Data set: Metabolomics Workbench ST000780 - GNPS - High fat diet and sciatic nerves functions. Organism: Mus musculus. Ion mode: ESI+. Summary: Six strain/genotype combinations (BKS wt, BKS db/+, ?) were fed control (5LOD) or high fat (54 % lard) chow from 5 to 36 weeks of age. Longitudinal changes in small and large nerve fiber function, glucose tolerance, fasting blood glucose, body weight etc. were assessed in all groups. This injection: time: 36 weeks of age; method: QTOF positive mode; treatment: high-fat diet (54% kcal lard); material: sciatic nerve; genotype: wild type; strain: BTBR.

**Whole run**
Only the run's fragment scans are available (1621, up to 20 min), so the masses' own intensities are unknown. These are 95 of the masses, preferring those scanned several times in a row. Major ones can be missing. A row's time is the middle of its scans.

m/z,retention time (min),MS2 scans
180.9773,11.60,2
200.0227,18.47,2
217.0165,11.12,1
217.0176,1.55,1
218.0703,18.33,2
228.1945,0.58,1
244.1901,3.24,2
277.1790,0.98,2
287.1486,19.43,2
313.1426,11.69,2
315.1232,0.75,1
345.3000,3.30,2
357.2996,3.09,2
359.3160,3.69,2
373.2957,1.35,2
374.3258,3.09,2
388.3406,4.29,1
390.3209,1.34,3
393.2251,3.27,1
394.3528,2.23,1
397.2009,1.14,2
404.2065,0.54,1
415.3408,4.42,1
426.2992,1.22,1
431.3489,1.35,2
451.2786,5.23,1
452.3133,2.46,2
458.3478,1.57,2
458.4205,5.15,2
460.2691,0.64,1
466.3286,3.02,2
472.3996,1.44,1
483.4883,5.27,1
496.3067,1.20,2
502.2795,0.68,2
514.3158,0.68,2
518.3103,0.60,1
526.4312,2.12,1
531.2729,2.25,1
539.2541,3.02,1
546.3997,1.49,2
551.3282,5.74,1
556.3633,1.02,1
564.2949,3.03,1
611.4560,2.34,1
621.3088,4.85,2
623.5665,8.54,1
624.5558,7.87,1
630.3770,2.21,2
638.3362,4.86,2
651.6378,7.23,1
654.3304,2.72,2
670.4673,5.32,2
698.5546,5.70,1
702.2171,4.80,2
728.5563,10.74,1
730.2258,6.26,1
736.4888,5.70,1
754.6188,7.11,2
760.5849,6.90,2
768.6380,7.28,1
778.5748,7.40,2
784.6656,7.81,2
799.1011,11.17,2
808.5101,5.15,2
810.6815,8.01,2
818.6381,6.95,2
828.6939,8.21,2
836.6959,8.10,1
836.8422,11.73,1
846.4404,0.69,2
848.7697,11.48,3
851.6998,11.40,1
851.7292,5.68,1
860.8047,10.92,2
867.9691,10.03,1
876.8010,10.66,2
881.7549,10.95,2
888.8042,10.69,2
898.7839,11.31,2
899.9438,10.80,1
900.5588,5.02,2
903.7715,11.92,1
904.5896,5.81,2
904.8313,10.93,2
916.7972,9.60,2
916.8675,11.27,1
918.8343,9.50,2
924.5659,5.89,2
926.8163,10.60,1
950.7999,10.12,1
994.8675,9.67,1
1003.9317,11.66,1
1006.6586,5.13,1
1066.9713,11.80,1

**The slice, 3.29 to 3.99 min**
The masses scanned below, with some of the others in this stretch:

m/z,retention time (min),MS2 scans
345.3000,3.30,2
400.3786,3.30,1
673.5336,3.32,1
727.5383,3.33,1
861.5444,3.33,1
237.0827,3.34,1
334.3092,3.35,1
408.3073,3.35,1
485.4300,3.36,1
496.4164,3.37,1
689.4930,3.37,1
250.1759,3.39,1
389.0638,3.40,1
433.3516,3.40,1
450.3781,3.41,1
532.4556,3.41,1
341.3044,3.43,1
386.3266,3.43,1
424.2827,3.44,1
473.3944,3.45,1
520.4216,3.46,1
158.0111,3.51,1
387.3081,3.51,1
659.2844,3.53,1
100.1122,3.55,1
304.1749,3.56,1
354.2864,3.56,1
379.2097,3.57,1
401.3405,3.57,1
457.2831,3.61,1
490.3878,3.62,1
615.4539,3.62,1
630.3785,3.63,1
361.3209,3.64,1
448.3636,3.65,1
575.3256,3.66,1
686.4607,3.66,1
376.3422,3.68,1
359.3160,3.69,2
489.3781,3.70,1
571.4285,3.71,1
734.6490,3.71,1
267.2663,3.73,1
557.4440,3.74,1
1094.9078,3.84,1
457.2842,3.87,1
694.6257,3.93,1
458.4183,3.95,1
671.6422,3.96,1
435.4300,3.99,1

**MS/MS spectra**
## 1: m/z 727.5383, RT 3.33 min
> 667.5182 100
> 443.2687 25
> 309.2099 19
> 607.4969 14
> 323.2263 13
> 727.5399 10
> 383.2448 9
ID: Candidate ion formulas, none certain: C40H76N2O7P+, score 0.18. Precursor loses C2H4O2 to 667.5182.

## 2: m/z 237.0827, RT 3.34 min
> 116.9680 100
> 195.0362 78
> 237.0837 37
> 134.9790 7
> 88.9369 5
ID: Likely inorganic or metal-containing ion.

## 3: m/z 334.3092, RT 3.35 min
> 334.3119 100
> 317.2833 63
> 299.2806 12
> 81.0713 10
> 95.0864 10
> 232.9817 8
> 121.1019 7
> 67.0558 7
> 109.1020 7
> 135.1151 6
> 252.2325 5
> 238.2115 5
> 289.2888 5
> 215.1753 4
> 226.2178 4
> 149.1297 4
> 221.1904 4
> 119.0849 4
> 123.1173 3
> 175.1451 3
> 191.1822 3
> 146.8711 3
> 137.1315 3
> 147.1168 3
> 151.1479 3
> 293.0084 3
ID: Ion formula C22H40NO+; adduct and structure open.
Peaks:
  95.0864 C7H11+
  109.1020 C8H13+
  119.0849 C9H11+
  121.1019 C9H13+
  123.1173 C9H15+
  137.1315 C10H17+
  147.1168 C11H15+
  151.1479 C11H19+
  221.1904 C15H25O+
  226.2178 C14H28NO+
  252.2325 C16H30NO+
  289.2888 C21H37+
  317.2833 C22H37O+
  334.3119 precursor

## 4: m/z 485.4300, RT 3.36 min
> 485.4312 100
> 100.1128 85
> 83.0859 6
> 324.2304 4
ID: Best ion formula, uncertain: C28H57N2O4+.
Peaks:
  83.0859 C6H11+
  100.1128 C6H14N+
  485.4312 precursor

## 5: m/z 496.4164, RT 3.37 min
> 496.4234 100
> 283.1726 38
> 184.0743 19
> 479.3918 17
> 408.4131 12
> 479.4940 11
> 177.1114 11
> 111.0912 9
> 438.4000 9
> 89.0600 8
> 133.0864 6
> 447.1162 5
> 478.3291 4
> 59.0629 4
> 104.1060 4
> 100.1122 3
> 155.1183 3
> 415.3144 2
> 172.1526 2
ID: Precursor loses NH3 to 479.3918. Fragments with one fitting formula: 104.1060 C5H14NO+, 100.1122 C6H14N+, 89.0600 C4H9O2+.

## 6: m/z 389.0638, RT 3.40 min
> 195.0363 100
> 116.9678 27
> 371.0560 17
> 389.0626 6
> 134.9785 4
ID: The ion at 195.0363 would be the monomer if this is a proton-bound dimer. Precursor loses H2O to 371.0560.

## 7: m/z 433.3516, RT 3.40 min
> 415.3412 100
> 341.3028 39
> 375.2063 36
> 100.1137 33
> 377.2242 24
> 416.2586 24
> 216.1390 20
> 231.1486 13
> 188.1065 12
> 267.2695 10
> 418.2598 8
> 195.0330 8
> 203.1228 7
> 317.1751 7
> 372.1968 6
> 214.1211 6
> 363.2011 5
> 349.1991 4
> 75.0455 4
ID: Ion formula C24H49O6+; adduct and structure open. This scan alone may not settle the call.

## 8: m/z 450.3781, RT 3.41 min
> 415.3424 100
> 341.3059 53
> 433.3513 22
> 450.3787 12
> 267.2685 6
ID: [M+NH4]+ of C24H48O6; a weak lead is 3-(2,3-Dihydroxypropoxy)-2-hydroxypropyl stearate, CCCCCCCCCCCCCCCCCC(=O)OCC(O)COCC(O)CO or something close to it.
Peaks:
  341.3059 C21H41O3+
  415.3424 C24H47O5+
  433.3513 C24H49O6+
  450.3787 precursor

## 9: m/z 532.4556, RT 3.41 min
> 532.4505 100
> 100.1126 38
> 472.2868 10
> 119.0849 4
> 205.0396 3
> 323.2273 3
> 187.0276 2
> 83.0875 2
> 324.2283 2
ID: Candidate ion formulas, none certain: C30H62NO6+, score 0.48. Fragments with one fitting formula: 100.1126 C6H14N+.

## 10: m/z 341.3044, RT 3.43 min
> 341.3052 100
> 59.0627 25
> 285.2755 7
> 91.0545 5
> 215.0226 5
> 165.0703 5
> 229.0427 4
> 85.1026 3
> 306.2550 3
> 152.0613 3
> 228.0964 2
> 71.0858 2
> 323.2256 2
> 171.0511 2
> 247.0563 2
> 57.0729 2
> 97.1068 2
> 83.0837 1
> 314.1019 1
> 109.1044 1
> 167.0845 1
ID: Fragments with one fitting formula: 91.0545 C7H7+, 71.0858 C5H11+.

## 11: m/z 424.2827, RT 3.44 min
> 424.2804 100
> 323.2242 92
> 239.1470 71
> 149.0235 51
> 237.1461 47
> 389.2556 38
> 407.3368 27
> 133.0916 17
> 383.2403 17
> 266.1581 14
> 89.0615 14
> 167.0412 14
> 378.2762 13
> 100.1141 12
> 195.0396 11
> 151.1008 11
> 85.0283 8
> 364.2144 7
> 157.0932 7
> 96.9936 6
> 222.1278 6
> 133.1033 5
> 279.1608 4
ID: Precursor loses CH2O2 to 378.2762. Fragments with one fitting formula: 85.0283 C4H5O2+.

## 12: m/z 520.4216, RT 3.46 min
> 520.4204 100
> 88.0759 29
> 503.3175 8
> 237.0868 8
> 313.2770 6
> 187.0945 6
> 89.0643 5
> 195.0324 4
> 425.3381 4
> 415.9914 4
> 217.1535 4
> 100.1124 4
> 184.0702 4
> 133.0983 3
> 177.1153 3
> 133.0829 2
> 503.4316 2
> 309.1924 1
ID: Best ion formula, uncertain: C28H58NO7+.

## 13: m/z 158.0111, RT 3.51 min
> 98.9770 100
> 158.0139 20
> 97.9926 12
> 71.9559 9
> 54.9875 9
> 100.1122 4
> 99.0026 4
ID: Probably not a sample metabolite as such: calcium adduct ion, CaC2H6N4O2+.

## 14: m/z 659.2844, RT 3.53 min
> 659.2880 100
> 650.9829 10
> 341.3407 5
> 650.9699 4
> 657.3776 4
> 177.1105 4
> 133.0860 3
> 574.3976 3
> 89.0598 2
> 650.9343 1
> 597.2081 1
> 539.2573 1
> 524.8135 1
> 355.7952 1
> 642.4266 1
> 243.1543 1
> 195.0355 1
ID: Best ion formula, uncertain: C33H50NaO8P2+. This ion alone may not settle the call.

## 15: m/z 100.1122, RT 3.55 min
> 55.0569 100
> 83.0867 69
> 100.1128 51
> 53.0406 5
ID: Ion formula C6H14N+; adduct and structure open.

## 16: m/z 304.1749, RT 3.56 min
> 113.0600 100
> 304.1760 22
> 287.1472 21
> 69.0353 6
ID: Candidate ion formulas, none certain: C14H26NO6+, score 0.58.

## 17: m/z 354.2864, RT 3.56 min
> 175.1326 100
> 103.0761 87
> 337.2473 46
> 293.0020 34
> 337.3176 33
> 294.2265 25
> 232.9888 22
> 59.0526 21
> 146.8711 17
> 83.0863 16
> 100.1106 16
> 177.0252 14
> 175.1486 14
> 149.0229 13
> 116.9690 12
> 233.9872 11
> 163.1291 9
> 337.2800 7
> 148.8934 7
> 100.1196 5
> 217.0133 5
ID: Fragments with one fitting formula: 103.0761 C5H11O2+, 83.0863 C6H11+.

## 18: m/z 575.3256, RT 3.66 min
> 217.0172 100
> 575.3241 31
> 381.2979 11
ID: Candidate ion formulas, none certain: C29H51O9S+, score 0.14.

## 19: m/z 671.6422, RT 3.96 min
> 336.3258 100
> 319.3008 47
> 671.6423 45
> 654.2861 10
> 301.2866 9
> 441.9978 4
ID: Ion formula C44H83N2O2+; adduct and structure open.
Peaks:
  301.2866 C17H37N2O2+
  319.3008 C22H39O+
  336.3258 C22H42NO+
  671.6423 precursor

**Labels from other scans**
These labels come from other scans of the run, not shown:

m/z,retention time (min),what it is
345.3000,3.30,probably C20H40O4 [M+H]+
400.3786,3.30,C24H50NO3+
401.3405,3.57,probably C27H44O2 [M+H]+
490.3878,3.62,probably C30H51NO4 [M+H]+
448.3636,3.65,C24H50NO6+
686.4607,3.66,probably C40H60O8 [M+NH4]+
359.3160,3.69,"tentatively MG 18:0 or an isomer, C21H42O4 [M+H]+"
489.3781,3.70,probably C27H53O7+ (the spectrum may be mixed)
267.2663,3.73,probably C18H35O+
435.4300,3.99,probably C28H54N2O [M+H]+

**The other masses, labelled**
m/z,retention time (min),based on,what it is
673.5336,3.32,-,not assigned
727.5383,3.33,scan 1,not assigned
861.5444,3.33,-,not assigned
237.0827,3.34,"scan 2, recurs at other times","probably an inorganic or metal-containing ion (perhaps background, or a peak's tail)"
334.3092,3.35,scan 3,C22H40NO+
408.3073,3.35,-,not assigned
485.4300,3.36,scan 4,tentatively C28H57N2O4+
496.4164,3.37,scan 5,not assigned
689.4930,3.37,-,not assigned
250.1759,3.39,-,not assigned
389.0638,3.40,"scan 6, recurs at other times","not assigned (perhaps background, or a peak's tail)"
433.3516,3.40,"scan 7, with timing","probably [M+H]+ of the molecule that gives 450.3781 (C24H48O6), usually a lab contaminant"
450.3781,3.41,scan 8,"tentatively 3-(2,3-Dihydroxypropoxy)-2-hydroxypropyl stearate or an isomer, C24H48O6 [M+NH4]+, usually a lab contaminant"
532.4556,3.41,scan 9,not assigned
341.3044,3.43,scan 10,not assigned
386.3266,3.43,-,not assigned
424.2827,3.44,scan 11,not assigned
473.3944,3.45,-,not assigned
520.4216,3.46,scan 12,tentatively C28H58NO7+
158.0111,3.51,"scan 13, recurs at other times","probably a calcium adduct ion (perhaps background, or a peak's tail)"
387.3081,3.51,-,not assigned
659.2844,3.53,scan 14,tentatively C33H50NaO8P2+
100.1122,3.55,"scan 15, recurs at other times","probably C6H14N+ (perhaps background, or a peak's tail)"
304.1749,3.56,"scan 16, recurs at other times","not assigned (perhaps background, or a peak's tail)"
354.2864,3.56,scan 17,not assigned
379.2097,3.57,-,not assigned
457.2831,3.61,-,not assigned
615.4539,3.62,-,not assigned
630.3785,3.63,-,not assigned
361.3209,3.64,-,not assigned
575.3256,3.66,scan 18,not assigned
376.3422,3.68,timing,probably [M+NH4]+ of the molecule that gives 359.3160 (tentatively MG 18:0 or an isomer)
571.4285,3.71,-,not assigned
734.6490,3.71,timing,probably [2M+NH4]+ of the molecule that gives 359.3160 (tentatively MG 18:0 or an isomer)
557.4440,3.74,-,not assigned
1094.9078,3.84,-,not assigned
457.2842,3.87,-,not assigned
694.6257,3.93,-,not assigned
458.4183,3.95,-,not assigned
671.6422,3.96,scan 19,C44H83N2O2+

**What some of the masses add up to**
- At 3.41 min, 2 masses probably come from one molecule, tentatively 3-(2,3-Dihydroxypropoxy)-2-hydroxypropyl stearate or an isomer (C24H48O6), usually a lab contaminant: 450.3781 [M+NH4]+ and 433.3516 [M+H]+.
- At 3.69 min, 3 masses probably come from one molecule, tentatively MG 18:0 or an isomer (C21H42O4): 359.3160 [M+H]+, 376.3422 [M+NH4]+ and 734.6490 [2M+NH4]+.